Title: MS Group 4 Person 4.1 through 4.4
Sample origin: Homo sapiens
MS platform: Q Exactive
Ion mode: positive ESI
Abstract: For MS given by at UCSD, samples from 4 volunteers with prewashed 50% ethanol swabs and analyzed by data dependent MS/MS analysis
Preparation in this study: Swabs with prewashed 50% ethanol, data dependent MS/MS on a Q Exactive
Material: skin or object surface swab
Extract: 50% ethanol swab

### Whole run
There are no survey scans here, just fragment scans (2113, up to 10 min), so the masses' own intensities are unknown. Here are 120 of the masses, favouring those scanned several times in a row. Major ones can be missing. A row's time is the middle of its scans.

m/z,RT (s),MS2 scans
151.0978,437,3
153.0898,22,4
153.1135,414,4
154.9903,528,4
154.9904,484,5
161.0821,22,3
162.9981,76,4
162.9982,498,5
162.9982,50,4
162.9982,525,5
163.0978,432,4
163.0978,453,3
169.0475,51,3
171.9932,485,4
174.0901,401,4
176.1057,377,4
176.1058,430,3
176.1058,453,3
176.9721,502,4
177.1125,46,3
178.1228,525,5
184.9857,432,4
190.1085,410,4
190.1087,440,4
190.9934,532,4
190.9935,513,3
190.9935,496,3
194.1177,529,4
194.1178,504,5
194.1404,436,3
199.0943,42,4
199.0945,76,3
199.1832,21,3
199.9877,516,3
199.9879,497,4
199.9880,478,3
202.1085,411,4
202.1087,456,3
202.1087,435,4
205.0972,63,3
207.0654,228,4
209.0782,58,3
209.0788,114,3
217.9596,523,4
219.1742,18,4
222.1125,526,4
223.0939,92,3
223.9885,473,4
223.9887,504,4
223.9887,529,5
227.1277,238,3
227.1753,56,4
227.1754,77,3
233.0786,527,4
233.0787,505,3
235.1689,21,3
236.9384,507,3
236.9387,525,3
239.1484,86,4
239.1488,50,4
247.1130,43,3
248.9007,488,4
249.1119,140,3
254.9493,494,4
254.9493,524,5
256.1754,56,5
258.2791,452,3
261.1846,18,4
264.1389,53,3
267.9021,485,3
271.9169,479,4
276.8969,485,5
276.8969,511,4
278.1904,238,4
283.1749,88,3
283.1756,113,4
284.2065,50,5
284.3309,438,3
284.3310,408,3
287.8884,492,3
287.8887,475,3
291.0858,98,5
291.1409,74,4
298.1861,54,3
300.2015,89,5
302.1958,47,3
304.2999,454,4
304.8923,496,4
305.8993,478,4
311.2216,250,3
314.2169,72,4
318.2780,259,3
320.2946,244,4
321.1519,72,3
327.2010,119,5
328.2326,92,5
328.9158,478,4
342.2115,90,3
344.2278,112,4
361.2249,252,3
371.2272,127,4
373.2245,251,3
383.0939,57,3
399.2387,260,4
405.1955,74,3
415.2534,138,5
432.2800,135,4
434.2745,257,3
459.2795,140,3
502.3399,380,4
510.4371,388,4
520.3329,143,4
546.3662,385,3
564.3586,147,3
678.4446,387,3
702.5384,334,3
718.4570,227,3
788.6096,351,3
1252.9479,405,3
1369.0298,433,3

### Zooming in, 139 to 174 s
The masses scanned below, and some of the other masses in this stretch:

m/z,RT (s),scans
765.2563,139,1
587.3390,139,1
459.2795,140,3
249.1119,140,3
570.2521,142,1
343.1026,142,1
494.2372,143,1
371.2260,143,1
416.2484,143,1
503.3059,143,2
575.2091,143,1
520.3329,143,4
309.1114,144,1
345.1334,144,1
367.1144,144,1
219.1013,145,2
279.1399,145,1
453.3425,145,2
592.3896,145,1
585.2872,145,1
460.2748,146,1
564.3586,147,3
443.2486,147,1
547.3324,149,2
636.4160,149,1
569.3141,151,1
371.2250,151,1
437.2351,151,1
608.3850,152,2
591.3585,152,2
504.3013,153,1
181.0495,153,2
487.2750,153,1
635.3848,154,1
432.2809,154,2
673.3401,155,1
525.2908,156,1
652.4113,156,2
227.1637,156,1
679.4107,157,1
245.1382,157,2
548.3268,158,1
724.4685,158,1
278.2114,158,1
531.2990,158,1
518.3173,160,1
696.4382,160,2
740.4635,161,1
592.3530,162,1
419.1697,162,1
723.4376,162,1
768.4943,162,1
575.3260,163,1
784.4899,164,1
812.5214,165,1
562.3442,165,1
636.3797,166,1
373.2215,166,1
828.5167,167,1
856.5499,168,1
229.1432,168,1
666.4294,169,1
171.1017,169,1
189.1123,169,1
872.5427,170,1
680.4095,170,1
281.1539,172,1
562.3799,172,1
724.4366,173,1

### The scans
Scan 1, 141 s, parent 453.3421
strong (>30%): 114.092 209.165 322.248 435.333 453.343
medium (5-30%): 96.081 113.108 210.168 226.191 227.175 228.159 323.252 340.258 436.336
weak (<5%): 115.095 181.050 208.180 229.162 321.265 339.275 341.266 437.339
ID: The ion is C24H45N4O4+. Class: Lactams.
Peak formulas, by exact mass: m/z 453.343 C24H45N4O4+ precursor; m/z 435.333 C24H43N4O3+ loss of H2O; m/z 339.275 C18H35N4O2+; m/z 322.248 C18H32N3O2+; m/z 321.265 C18H33N4O+; m/z 228.159 C12H22NO3+; m/z 227.175 C12H23N2O2+; m/z 226.191 C12H24N3O+; m/z 209.165 C12H21N2O+; m/z 208.180 C12H22N3+; m/z 181.050 C9H9O4+; m/z 114.092 C6H12NO+; m/z 113.108 C6H13N2+; m/z 96.081 C6H10N+

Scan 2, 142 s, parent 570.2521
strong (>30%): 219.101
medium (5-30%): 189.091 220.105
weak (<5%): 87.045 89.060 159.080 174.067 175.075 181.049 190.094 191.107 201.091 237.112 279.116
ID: Tentatively 5'-Methoxyisolariciresinol 3alpha-O-beta-glucopyranoside, COc1cc2c(cc1O)C(c1cc(OC)c(O)c(OC)c1)C(COC1OC(CO)C(O)C(O)C1O)C(CO)C2 or a related isomer (C27H36O12, [M+NH4]+). Class: Lignan glycosides.
Possible structures for C27H36O12 [M+NH4]+ (probability): 5'-Methoxyisolariciresinol 3alpha-O-beta-glucopyranoside, COc1cc2c(cc1O)C(c1cc(OC)c(O)c(OC)c1)C(COC1OC(CO)C(O)C(O)C1O)C(CO)C2 18%; Lyoniside, COc1cc(C2c3c(cc(OC)c(O)c3OC)CC(CO)C2COC2OCC(O)C(O)C2O)cc(OC)c1O 13%; none of these 69%
Peak formulas, by exact mass: m/z 219.101 C13H15O3+; m/z 189.091 C12H13O2+; m/z 181.049 C9H9O4+

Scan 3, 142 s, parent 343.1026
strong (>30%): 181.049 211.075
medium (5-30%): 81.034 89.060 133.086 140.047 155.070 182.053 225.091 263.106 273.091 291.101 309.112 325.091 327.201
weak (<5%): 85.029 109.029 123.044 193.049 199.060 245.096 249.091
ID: Tentatively COc1cc(C(=O)OCC2OC(O)C(O)C(O)C2O)cc(OC)c1O or a related isomer (C15H20O10, [M+H-H2O]+).
Possible structures for C15H20O10 [M+H-H2O]+ (probability): COc1cc(C(=O)OCC2OC(O)C(O)C(O)C2O)cc(OC)c1O 38%; Benzoic acid + 1O, 2MeO, O-Hex, COc1cc(C(=O)OC2OC(CO)C(O)C(O)C2O)cc(OC)c1O 6%; none of these 56%
Peak formulas, by exact mass: m/z 325.091 C15H17O8+ loss of H2O; m/z 211.075 C14H11O2+; m/z 199.060 C9H11O5+; m/z 181.049 C9H9O4+; m/z 155.070 C8H11O3+; m/z 123.044 C7H7O2+; m/z 89.060 C4H9O2+; m/z 85.029 C4H5O2+; m/z 81.034 C5H5O+

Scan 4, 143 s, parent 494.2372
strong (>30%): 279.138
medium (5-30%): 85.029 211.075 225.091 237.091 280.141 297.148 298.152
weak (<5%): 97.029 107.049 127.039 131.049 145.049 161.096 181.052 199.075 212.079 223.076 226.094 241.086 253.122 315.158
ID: C25H36NO9+; most likely C25H32O9 as [M+NH4]+. No structure assigned.

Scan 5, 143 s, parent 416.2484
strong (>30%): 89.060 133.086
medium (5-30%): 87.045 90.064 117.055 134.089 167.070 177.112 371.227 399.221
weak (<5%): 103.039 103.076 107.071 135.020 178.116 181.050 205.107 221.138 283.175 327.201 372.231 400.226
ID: C17H38NO10+; most likely C17H34O10 as [M+NH4]+. No structure assigned.
Possible structures for C17H34O10 [M+NH4]+ (probability): O=C(O)CCOCCOCCOCCOCCOCCOCCOCCO 17%; O=COCCOCCOCCOCCOCCOCCOCCOCCO (in silico) 8%; none of these 75%
Peak formulas, by exact mass: m/z 371.227 C16H35O9+ loss of CH3NO; m/z 205.107 C9H17O5+; m/z 167.070 C9H11O3+; m/z 117.055 C5H9O3+; m/z 89.060 C4H9O2+; m/z 87.045 C4H7O2+

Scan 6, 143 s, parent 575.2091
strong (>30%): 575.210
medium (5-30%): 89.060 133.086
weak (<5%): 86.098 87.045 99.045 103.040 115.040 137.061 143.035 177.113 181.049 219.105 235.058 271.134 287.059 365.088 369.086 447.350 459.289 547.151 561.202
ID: Comes out with scan 2, and together they fit one molecule, C27H36O12, as [M+NH4]+ there and [M+Na]+ here. So this ion is probably C27H36NaO12+.
Peak formulas, by exact mass: m/z 575.210 C27H36NaO12+ precursor; m/z 365.088 C17H17O9+; m/z 271.134 C17H19O3+; m/z 235.058 C10H12NaO5+; m/z 181.049 C9H9O4+; m/z 143.035 C6H7O4+; m/z 137.061 C8H9O2+; m/z 89.060 C4H9O2+; m/z 87.045 C4H7O2+

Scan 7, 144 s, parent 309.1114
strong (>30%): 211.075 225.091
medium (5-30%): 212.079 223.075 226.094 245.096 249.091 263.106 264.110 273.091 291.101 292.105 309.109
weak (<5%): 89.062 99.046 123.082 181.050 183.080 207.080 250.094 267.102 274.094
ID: C19H17O4+; most likely C19H16O4 as [M+H]+. No structure assigned.
Possible structures for C19H16O4 [M+H]+ (probability): O=C1C=Cc2ccc(O)c(c2)-c2cc(ccc2O)CCC(=O)C1 (in silico) 13%; O=C1C=CC(=O)Cc2ccc(O)c(c2)-c2cc(ccc2O)CC1 (in silico) 4%; none of these 83%
Peak formulas, by exact mass: m/z 291.101 C19H15O3+ loss of H2O; m/z 273.091 C19H13O2+ loss of 2 H2O; m/z 263.106 C18H15O2+ loss of CH2O2; m/z 249.091 C17H13O2+ loss of C2H4O2; m/z 245.096 C18H13O+ loss of CH2O2 + H2O; m/z 225.091 C15H13O2+ loss of C4H4O2; m/z 223.075 C15H11O2+ loss of C4H6O2; m/z 211.075 C14H11O2+ loss of C5H6O2

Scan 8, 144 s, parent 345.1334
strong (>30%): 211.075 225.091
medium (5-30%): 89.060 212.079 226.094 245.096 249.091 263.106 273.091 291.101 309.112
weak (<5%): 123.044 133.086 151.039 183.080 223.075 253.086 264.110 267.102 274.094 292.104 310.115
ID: C19H21O6+; most likely C19H20O6 as [M+H]+. No structure assigned.
Possible structures for C19H20O6 [M+H]+ (probability): carpinontriol B, O=C1CCc2ccc(O)c(c2)-c2cc(ccc2O)CC(O)C(O)C1O 13%; Carpinontriol A, O=C1CC(O)C(O)Cc2ccc(O)c(c2)-c2cc(ccc2O)CC1O 11%; O=C1CC(O)Cc2ccc(O)c(c2)-c2cc(ccc2O)CC(O)C1O 4%; none of these 72%
Peak formulas, by exact mass: m/z 309.112 C19H17O4+ loss of 2 H2O; m/z 291.101 C19H15O3+ loss of 3 H2O; m/z 273.091 C19H13O2+; m/z 263.106 C18H15O2+; m/z 253.086 C16H13O3+ loss of C3H8O3; m/z 249.091 C17H13O2+; m/z 245.096 C18H13O+; m/z 225.091 C15H13O2+; m/z 223.075 C15H11O2+; m/z 211.075 C14H11O2+; m/z 89.060 C4H9O2+

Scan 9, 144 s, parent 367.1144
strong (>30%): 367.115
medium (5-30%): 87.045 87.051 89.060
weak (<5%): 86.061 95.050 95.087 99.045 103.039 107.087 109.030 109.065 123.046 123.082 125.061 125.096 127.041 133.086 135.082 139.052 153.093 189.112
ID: Elutes with scan 8, and the two masses fit one molecule, C19H20O6, as [M+H]+ there and [M+Na]+ here. From this scan alone: Fragments with one fitting formula: 125.096 C8H13O+, 103.039 C4H7O3+, 99.045 C5H7O2+, 89.060 C4H9O2+, 86.061 C4H8NO+. Possible markers: 89.060 (polyethylene glycol unit).

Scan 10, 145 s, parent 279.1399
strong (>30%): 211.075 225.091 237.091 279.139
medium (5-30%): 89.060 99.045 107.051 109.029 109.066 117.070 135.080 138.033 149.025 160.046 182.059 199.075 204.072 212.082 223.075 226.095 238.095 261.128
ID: Fragments with one fitting formula: 117.070 C9H9+, 109.029 C6H5O2+, 99.045 C5H7O2+, 89.060 C4H9O2+. Possible markers: 89.060 (polyethylene glycol unit).

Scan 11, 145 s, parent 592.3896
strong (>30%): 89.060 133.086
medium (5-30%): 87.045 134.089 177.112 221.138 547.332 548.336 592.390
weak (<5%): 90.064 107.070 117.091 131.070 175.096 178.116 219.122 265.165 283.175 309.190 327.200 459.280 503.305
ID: C26H58NO13+; most likely C26H54O13 as [M+NH4]+. No structure assigned. Class: Organooxygen compounds.
Possible structures for C26H54O13 [M+NH4]+ (probability): CCOCCOCCOCCOCCOCCOCCOCCOCCOCCOCCOCCOCCO 43%; OCCOCCOCCOCCOCCOCCCCOCCOCCOCCOCCOCCOCCO 5%; none of these 52%
Peak formulas, by exact mass: m/z 592.390 C26H58NO13+ precursor; m/z 547.332 C24H51O13+ loss of C2H7N; m/z 221.138 C10H21O5+; m/z 131.070 C6H11O3+; m/z 89.060 C4H9O2+; m/z 87.045 C4H7O2+

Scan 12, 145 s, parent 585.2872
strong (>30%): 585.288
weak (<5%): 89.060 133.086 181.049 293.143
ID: Tentatively dodecaethylene glycol, OCCOCCOCCOCCOCCOCCOCCOCCOCCOCCOCCOCCO or a related isomer (C24H50O13, [M+K]+). Class: Organooxygen compounds.
Possible structures for C24H50O13 [M+K]+ (probability): dodecaethylene glycol, OCCOCCOCCOCCOCCOCCOCCOCCOCCOCCOCCOCCO 46%; none of these 54%
Peak formulas, by exact mass: m/z 585.288 C24H50KO13+ precursor; m/z 181.049 C9H9O4+; m/z 89.060 C4H9O2+

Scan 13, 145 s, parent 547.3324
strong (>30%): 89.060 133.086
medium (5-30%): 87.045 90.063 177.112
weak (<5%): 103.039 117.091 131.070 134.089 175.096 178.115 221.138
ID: Elutes with scan 12, and together they fit one molecule, C24H50O13, as [M+K]+ there and [M+H]+ here. [M+H]+ of C24H50O13, probably dodecaethylene glycol, OCCOCCOCCOCCOCCOCCOCCOCCOCCOCCOCCOCCO. Class: Organooxygen compounds.
Possible structures for C24H50O13 [M+H]+ (probability): dodecaethylene glycol, OCCOCCOCCOCCOCCOCCOCCOCCOCCOCCOCCOCCO 84%; none of these 16%
Peak formulas, by exact mass: m/z 89.060 C4H9O2+ from *CCOCCO; m/z 87.045 C4H7O2+

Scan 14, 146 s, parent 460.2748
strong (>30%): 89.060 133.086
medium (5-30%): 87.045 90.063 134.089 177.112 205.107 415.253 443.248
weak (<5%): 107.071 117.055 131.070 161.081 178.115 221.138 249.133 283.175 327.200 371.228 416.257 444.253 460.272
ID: C19H42NO11+; most likely C19H38O11 as [M+NH4]+. No structure assigned. Class: Carboxylic acids and derivatives.
Possible structures for C19H38O11 [M+NH4]+ (probability): O=COCCOCCOCCOCCOCCOCCOCCOCCOCCO (in silico) 18%; O=C(O)CCOCCOCCOCCOCCOCCOCCOCCOCCO 12%; none of these 70%
Peak formulas, by exact mass: m/z 460.272 C19H42NO11+ precursor; m/z 443.248 C19H39O11+ loss of NH3; m/z 415.253 C18H39O10+ loss of CH3NO; m/z 205.107 C9H17O5+; m/z 89.060 C4H9O2+; m/z 87.045 C4H7O2+

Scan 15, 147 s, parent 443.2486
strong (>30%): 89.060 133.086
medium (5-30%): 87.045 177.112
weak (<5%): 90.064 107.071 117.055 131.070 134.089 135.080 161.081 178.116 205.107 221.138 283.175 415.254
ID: Elutes with scan 14, and together they fit one molecule, C19H38O11, as [M+NH4]+ there and [M+H]+ here. So this ion is probably C19H39O11+.
Possible structures for C19H38O11 [M+H]+ (probability): O=C(O)CCOCCOCCOCCOCCOCCOCCOCCOCCO 17%; O=COCCOCCOCCOCCOCCOCCOCCOCCOCCO (in silico) 14%; COC(=O)COCCOCCOCCOCCOCCOCCOCCOCCO 3%; none of these 66%
Peak formulas, by exact mass: m/z 89.060 C4H9O2+; m/z 87.045 C4H7O2+

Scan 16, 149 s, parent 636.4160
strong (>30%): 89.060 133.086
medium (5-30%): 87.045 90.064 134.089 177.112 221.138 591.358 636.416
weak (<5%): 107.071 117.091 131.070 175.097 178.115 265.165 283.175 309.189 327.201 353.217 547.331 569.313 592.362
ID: C28H62NO14+; most likely C28H58O14 as [M+NH4]+. No structure assigned. Class: Organooxygen compounds.
Possible structures for C28H58O14 [M+NH4]+ (probability): CCOCCOCCOCCOCCOCCOCCOCCOCCOCCOCCOCCOCCOCCO 19%; OCCOCCOCCOCCOCCOCCOCCCCOCCOCCOCCOCCOCCOCCO (in silico) 13%; none of these 68%
Peak formulas, by exact mass: m/z 636.416 C28H62NO14+ precursor; m/z 591.358 C26H55O14+ loss of C2H7N; m/z 221.138 C10H21O5+; m/z 175.097 C8H15O4+; m/z 131.070 C6H11O3+; m/z 89.060 C4H9O2+; m/z 87.045 C4H7O2+

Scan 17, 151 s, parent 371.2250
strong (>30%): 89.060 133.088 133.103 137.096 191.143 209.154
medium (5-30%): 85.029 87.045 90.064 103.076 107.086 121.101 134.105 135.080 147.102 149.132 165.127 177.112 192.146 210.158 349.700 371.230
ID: Tentatively Octaethylene glycol, OCCOCCOCCOCCOCCOCCOCCOCCO (C16H34O9, [M+H]+).
Possible structures for C16H34O9 [M+H]+ (probability): Octaethylene glycol, OCCOCCOCCOCCOCCOCCOCCOCCO 60%; none of these 40%
Peak formulas, by exact mass: m/z 371.230 C16H35O9+ precursor; m/z 209.154 C13H21O2+; m/z 191.143 C13H19O+; m/z 165.127 C11H17O+; m/z 149.132 C11H17+; m/z 147.102 C7H15O3+; m/z 137.096 C9H13O+; m/z 135.080 C9H11O+; m/z 121.101 C9H13+; m/z 107.086 C8H11+; m/z 103.076 C5H11O2+; m/z 89.060 C4H9O2+; m/z 87.045 C4H7O2+; m/z 85.029 C4H5O2+

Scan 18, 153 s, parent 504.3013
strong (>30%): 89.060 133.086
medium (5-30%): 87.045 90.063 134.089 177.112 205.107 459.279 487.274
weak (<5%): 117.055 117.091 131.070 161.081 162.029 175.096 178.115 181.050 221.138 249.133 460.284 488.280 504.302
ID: C21H46NO12+; most likely C21H42O12 as [M+NH4]+. No structure assigned. Class: Carboxylic acids and derivatives.
Possible structures for C21H42O12 [M+NH4]+ (probability): O=C(O)CCOCCOCCOCCOCCOCCOCCOCCOCCOCCO 15%; COC(=O)COCCOCCOCCOCCOCCOCCOCCOCCOCCO 7%; none of these 78%
Peak formulas, by exact mass: m/z 504.302 C21H46NO12+ precursor; m/z 487.274 C21H43O12+ loss of NH3; m/z 459.279 C20H43O11+ loss of CH3NO; m/z 205.107 C9H17O5+; m/z 117.055 C5H9O3+; m/z 89.060 C4H9O2+; m/z 87.045 C4H7O2+

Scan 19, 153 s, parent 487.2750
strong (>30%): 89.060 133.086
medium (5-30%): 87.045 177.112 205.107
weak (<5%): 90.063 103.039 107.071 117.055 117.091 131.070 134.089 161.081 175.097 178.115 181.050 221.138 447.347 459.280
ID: Appears at about the same time as scan 18, and the two masses fit one molecule, C21H42O12, as [M+NH4]+ there and [M+H]+ here. So this ion is probably C21H43O12+.
Peak formulas, by exact mass: m/z 205.107 C9H17O5+; m/z 117.055 C5H9O3+; m/z 89.060 C4H9O2+; m/z 87.045 C4H7O2+

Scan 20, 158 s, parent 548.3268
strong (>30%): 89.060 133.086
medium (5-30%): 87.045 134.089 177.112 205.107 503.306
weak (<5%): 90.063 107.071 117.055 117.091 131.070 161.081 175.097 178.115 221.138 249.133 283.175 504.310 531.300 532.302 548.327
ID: C23H50NO13+; most likely C23H46O13 as [M+NH4]+. No structure assigned. Class: Carboxylic acids and derivatives.
Possible structures for C23H46O13 [M+NH4]+ (probability): O=C(O)CCOCCOCCOCCOCCOCCOCCOCCOCCOCCOCCO 20%; COC(=O)COCCOCCOCCOCCOCCOCCOCCOCCOCCOCCO 12%; O=COCCOCCOCCOCCOCCOCCOCCOCCOCCOCCOCCO (in silico) 11%; none of these 57%
Peak formulas, by exact mass: m/z 548.327 C23H50NO13+ precursor; m/z 531.300 C23H47O13+ loss of NH3; m/z 503.306 C22H47O12+ loss of CH3NO; m/z 205.107 C9H17O5+; m/z 117.055 C5H9O3+; m/z 89.060 C4H9O2+; m/z 87.045 C4H7O2+

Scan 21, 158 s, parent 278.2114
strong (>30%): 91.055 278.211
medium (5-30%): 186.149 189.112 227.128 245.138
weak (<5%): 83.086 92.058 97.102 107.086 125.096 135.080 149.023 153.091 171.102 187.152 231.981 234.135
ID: C17H28NO2+; most likely C17H28NO2 as [M]+. No structure assigned.
Possible structures for C17H28NO2 [M]+ (probability): C[N+](C)(CCCCCCCC(=O)O)Cc1ccccc1 (in silico) 20%; none of these 80%
Peak formulas, by exact mass: m/z 278.211 C17H28NO2+ precursor; m/z 186.149 C10H20NO2+ loss of C7H8; m/z 125.096 C8H13O+; m/z 97.102 C7H13+; m/z 91.055 C7H7+

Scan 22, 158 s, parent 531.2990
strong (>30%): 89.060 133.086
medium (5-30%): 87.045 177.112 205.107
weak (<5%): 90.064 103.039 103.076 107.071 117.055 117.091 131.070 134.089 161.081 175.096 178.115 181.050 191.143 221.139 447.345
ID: Appears at about the same time as scan 20, and the two masses fit one molecule, C23H46O13, as [M+NH4]+ there and [M+H]+ here. So this ion is probably C23H47O13+.
Peak formulas, by exact mass: m/z 205.107 C9H17O5+; m/z 131.070 C6H11O3+; m/z 117.055 C5H9O3+; m/z 89.060 C4H9O2+; m/z 87.045 C4H7O2+

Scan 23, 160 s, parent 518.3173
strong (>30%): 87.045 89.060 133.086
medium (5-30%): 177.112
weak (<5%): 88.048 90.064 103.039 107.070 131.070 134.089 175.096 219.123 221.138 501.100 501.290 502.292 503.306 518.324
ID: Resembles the [M+NH4]+ spectrum of undecaethylene glycol (OCCOCCOCCOCCOCCOCCOCCOCCOCCOCCOCCO, m/z 520.3328); the precursor differs by -H2. (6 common, 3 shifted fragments) Ion C22H48NO12+, neutral C22H44O12. The scaffold is a hypothesis.
Peak formulas, by exact mass: m/z 518.324 C22H48NO12+ precursor; m/z 501.290 C22H45O12+ loss of NH3; m/z 221.138 C10H21O5+; m/z 219.123 C10H19O5+; m/z 175.096 C8H15O4+; m/z 131.070 C6H11O3+; m/z 89.060 C4H9O2+; m/z 87.045 C4H7O2+

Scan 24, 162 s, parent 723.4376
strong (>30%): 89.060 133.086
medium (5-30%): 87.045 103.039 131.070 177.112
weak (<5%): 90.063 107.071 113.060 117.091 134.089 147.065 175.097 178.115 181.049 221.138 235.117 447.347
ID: C32H66O17, seen as [M+H]+; assigned to HO-PEG16-OH, OCCOCCOCCOCCOCCOCCOCCOCCOCCOCCOCCOCCOCCOCCOCCOCCO. Class: Organooxygen compounds.
Possible structures for C32H66O17 [M+H]+ (probability): HO-PEG16-OH, OCCOCCOCCOCCOCCOCCOCCOCCOCCOCCOCCOCCOCCOCCOCCOCCO 94%; none of these 6%
Peak formulas, by exact mass: m/z 131.070 C6H11O3+; m/z 103.039 C4H7O3+; m/z 89.060 C4H9O2+ from *CCOCCO; m/z 87.045 C4H7O2+

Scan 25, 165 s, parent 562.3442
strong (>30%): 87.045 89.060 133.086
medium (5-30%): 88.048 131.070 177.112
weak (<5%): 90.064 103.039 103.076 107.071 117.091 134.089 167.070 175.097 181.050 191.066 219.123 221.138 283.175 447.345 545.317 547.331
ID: C24H52NO13+; most likely C24H48O13 as [M+NH4]+. No structure assigned. Class: Organooxygen compounds.
Possible structures for C24H48O13 [M+NH4]+ (probability): CC(=O)OCCOCCOCCOCCOCCOCCOCCOCCOCCOCCOCCO (in silico) 22%; none of these 78%
Peak formulas, by exact mass: m/z 131.070 C6H11O3+; m/z 89.060 C4H9O2+; m/z 87.045 C4H7O2+

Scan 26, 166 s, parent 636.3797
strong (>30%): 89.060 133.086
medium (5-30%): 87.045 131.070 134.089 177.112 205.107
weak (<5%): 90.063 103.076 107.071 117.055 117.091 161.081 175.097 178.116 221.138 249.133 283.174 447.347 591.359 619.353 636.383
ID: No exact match. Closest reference: HO-PEG13-OH, OCCOCCOCCOCCOCCOCCOCCOCCOCCOCCOCCOCCOCCO ([M+NH4]+ 608.3852), shifted by +27.9949 (+CO). (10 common, 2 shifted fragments) Formula C27H54O15, [M+NH4]+. Treat the relationship as a lead only.
Peak formulas, by exact mass: m/z 636.383 C27H58NO15+ precursor; m/z 249.133 C11H21O6+; m/z 221.138 C10H21O5+; m/z 205.107 C9H17O5+; m/z 161.081 C7H13O4+; m/z 117.091 C6H13O2+; m/z 117.055 C5H9O3+; m/z 89.060 C4H9O2+; m/z 87.045 C4H7O2+

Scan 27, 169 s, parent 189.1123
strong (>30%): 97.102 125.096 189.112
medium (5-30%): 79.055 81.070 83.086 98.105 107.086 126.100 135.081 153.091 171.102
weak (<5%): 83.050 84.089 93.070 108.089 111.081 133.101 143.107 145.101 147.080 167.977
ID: C9H16O4, seen as [M+H]+. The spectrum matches Azelaic acid, O=C(O)CCCCCCCC(=O)O (MSI level 2). In shorthand, FA 9:1;O2. Compound class: Lipids and lipid-like molecules / Fatty Acyls.
Peak formulas, by exact mass: m/z 189.112 C9H17O4+ precursor; m/z 171.102 C9H15O3+ loss of H2O; m/z 153.091 C9H13O2+ loss of 2 H2O; m/z 143.107 C8H15O2+ loss of CH2O2; m/z 135.081 C9H11O+ loss of 3 H2O; m/z 125.096 C8H13O+ loss of CH2O2 + H2O; m/z 111.081 C7H11O+ loss of C2H6O3; m/z 107.086 C8H11+; m/z 97.102 C7H13+ loss of C2H4O4; m/z 93.070 C7H9+; m/z 83.086 C6H11+; m/z 83.050 C5H7O+; m/z 81.070 C6H9+; m/z 79.055 C6H7+

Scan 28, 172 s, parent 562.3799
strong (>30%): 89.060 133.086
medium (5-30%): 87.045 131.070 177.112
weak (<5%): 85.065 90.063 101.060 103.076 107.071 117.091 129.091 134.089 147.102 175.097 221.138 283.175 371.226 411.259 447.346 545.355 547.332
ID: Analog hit: undecaethylene glycol | OCCOCCOCCOCCOCCOCCOCCOCCOCCOCCOCCO | [M+NH4]+ | delta +42.0470 | +C3H6. 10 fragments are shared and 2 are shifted. Likely C25H52O12, observed as [M+NH4]+. The link is tentative.
Peak formulas, by exact mass: m/z 545.355 C25H53O12+ loss of NH3; m/z 221.138 C10H21O5+; m/z 175.097 C8H15O4+; m/z 131.070 C6H11O3+; m/z 129.091 C7H13O2+; m/z 89.060 C4H9O2+; m/z 87.045 C4H7O2+

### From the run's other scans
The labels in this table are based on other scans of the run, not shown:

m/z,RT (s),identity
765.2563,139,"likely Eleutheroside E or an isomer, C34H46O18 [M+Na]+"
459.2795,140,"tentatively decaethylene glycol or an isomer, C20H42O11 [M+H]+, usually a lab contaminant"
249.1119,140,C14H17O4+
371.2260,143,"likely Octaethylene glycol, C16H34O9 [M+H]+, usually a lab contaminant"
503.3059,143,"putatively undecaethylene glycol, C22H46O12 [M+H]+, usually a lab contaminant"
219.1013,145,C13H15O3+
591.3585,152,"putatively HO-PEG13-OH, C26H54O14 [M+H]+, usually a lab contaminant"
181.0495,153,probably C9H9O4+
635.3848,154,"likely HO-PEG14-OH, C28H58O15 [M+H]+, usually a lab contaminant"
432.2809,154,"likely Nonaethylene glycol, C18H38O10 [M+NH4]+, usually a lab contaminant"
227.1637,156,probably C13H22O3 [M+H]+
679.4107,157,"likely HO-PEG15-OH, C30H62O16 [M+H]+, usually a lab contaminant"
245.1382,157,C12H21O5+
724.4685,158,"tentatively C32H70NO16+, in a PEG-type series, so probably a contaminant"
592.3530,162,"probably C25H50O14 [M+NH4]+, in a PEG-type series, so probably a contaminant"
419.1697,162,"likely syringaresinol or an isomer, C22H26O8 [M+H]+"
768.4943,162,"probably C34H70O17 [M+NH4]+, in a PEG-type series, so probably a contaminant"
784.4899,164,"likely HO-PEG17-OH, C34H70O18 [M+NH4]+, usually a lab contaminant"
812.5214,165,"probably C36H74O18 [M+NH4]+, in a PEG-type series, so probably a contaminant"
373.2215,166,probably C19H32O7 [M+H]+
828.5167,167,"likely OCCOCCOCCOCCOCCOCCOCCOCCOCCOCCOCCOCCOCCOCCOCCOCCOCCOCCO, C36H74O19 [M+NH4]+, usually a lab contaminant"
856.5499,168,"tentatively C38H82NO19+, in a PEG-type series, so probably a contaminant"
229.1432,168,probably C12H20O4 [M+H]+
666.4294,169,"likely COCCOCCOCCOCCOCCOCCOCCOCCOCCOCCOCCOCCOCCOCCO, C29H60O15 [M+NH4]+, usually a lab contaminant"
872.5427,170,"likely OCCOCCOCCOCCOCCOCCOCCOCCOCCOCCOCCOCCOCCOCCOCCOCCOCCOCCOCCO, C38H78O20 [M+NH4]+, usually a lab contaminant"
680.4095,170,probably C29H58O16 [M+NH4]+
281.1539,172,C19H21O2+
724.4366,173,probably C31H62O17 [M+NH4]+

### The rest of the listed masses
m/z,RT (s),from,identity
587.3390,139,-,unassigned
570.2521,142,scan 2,"tentatively 5'-Methoxyisolariciresinol 3alpha-O-beta-glucopyranoside or an isomer, C27H36O12 [M+NH4]+"
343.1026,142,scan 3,"tentatively COc1cc(C(=O)OCC2OC(O)C(O)C(O)C2O)cc(OC)c1O or an isomer, C15H20O10 [M+H-H2O]+"
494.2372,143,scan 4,probably C25H32O9 [M+NH4]+
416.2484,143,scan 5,"probably C17H34O10 [M+NH4]+, in a PEG-type series, so probably a contaminant"
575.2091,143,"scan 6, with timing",probably [M+Na]+ of the molecule that gives 570.2521 (C27H36O12)
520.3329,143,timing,"probably [M+NH4]+ of the molecule that gives 503.3059 (putatively undecaethylene glycol), usually a lab contaminant"
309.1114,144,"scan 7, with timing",probably [M+H-2H2O]+ of the molecule that gives 345.1334 (C19H20O6)
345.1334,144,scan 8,probably C19H20O6 [M+H]+
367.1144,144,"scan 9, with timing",probably [M+Na]+ of the molecule that gives 345.1334 (C19H20O6)
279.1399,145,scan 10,unassigned
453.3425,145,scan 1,C24H45N4O4+
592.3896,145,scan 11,"probably C26H54O13 [M+NH4]+, in a PEG-type series, so probably a contaminant"
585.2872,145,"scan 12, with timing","probably [M+K]+ of the molecule that gives 547.3324 (likely dodecaethylene glycol), usually a lab contaminant"
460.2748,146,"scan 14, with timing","probably [M+NH4]+ of the molecule that gives 443.2486 (C19H38O11), in a PEG-type series, so probably a contaminant"
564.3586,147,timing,"probably [M+NH4]+ of the molecule that gives 547.3324 (likely dodecaethylene glycol), usually a lab contaminant"
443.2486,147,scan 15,"probably C19H38O11 [M+H]+, in a PEG-type series, so probably a contaminant"
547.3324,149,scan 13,"likely dodecaethylene glycol, C24H50O13 [M+H]+, usually a lab contaminant"
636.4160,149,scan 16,"probably C28H58O14 [M+NH4]+, in a PEG-type series, so probably a contaminant"
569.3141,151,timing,"probably [M+Na]+ of the molecule that gives 547.3324 (likely dodecaethylene glycol), usually a lab contaminant"
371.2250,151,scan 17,"tentatively Octaethylene glycol, C16H34O9 [M+H]+, usually a lab contaminant"
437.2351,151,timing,"probably [M+Na]+ of the molecule that gives 432.2809 (likely Nonaethylene glycol), usually a lab contaminant"
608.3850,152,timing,"probably [M+NH4]+ of the molecule that gives 591.3585 (putatively HO-PEG13-OH), usually a lab contaminant"
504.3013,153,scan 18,"probably C21H42O12 [M+NH4]+, in a PEG-type series, so probably a contaminant"
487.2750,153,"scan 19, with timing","probably [M+H]+ of the molecule that gives 504.3013 (C21H42O12), in a PEG-type series, so probably a contaminant"
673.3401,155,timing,"probably [M+K]+ of the molecule that gives 635.3848 (likely HO-PEG14-OH), usually a lab contaminant"
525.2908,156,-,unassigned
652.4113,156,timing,"probably [M+NH4]+ of the molecule that gives 635.3848 (likely HO-PEG14-OH), usually a lab contaminant"
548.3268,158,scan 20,"probably C23H46O13 [M+NH4]+, in a PEG-type series, so probably a contaminant"
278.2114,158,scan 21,probably C17H28NO2 [M]+
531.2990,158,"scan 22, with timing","probably [M+H]+ of the molecule that gives 548.3268 (C23H46O13), in a PEG-type series, so probably a contaminant"
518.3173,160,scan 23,probably C22H44O12 [M+NH4]+
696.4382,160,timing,"probably [M+NH4]+ of the molecule that gives 679.4107 (likely HO-PEG15-OH), usually a lab contaminant"
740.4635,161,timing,"probably [M+NH4]+ of the molecule that gives 723.4376 (HO-PEG16-OH), usually a lab contaminant"
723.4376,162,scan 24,"HO-PEG16-OH, C32H66O17 [M+H]+, usually a lab contaminant"
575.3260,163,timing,"probably [M+H]+ of the molecule that gives 592.3530 (C25H50O14), in a PEG-type series, so probably a contaminant"
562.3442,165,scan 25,probably C24H48O13 [M+NH4]+
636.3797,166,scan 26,"probably C27H54O15 [M+NH4]+, in a PEG-type series, so probably a contaminant"
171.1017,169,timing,probably [M+H-H2O]+ of the molecule that gives 189.1123 (putatively Azelaic acid)
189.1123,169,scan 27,"putatively Azelaic acid, C9H16O4 [M+H]+"
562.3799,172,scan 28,probably C25H52O12 [M+NH4]+

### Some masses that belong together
- At 142 s, 2 masses probably come from one molecule, tentatively 5'-Methoxyisolariciresinol 3alpha-O-beta-glucopyranoside or an isomer (C27H36O12): 570.2521 [M+NH4]+ and 575.2091 [M+Na]+.
- At 143 s, 2 masses probably come from one molecule, putatively undecaethylene glycol (C22H46O12), usually a lab contaminant: 503.3059 [M+H]+ and 520.3329 [M+NH4]+.
- At 144 s, 3 masses probably come from one molecule, C19H20O6: 345.1334 [M+H]+, 367.1144 [M+Na]+ and 309.1114 [M+H-2H2O]+.
- At 147 s, 2 masses probably come from one molecule, C19H38O11, in a PEG-type series, so probably a contaminant: 443.2486 [M+H]+ and 460.2748 [M+NH4]+.
- At 149 s, 4 masses probably come from one molecule, likely dodecaethylene glycol (C24H50O13), usually a lab contaminant: 547.3324 [M+H]+, 569.3141 [M+Na]+, 564.3586 [M+NH4]+ and 585.2872 [M+K]+.
- At 152 s, 2 masses probably come from one molecule, putatively HO-PEG13-OH (C26H54O14), usually a lab contaminant: 591.3585 [M+H]+ and 608.3850 [M+NH4]+.
- At 153 s, 2 masses probably come from one molecule, C21H42O12, in a PEG-type series, so probably a contaminant: 504.3013 [M+NH4]+ and 487.2750 [M+H]+.
- At 154 s, 3 masses probably come from one molecule, likely HO-PEG14-OH (C28H58O15), usually a lab contaminant: 635.3848 [M+H]+, 652.4113 [M+NH4]+ and 673.3401 [M+K]+.
- At 154 s, 2 masses probably come from one molecule, likely Nonaethylene glycol (C18H38O10), usually a lab contaminant: 432.2809 [M+NH4]+ and 437.2351 [M+Na]+.
- At 157 s, 2 masses probably come from one molecule, likely HO-PEG15-OH (C30H62O16), usually a lab contaminant: 679.4107 [M+H]+ and 696.4382 [M+NH4]+.
- At 158 s, 2 masses probably come from one molecule, C23H46O13, in a PEG-type series, so probably a contaminant: 548.3268 [M+NH4]+ and 531.2990 [M+H]+.
- At 162 s, 2 masses probably come from one molecule, C25H50O14, in a PEG-type series, so probably a contaminant: 592.3530 [M+NH4]+ and 575.3260 [M+H]+.
- At 162 s, 2 masses probably come from one molecule, HO-PEG16-OH (C32H66O17), usually a lab contaminant: 723.4376 [M+H]+ and 740.4635 [M+NH4]+.
- At 169 s, 2 masses probably come from one molecule, putatively Azelaic acid (C9H16O4): 189.1123 [M+H]+ and 171.1017 [M+H-H2O]+.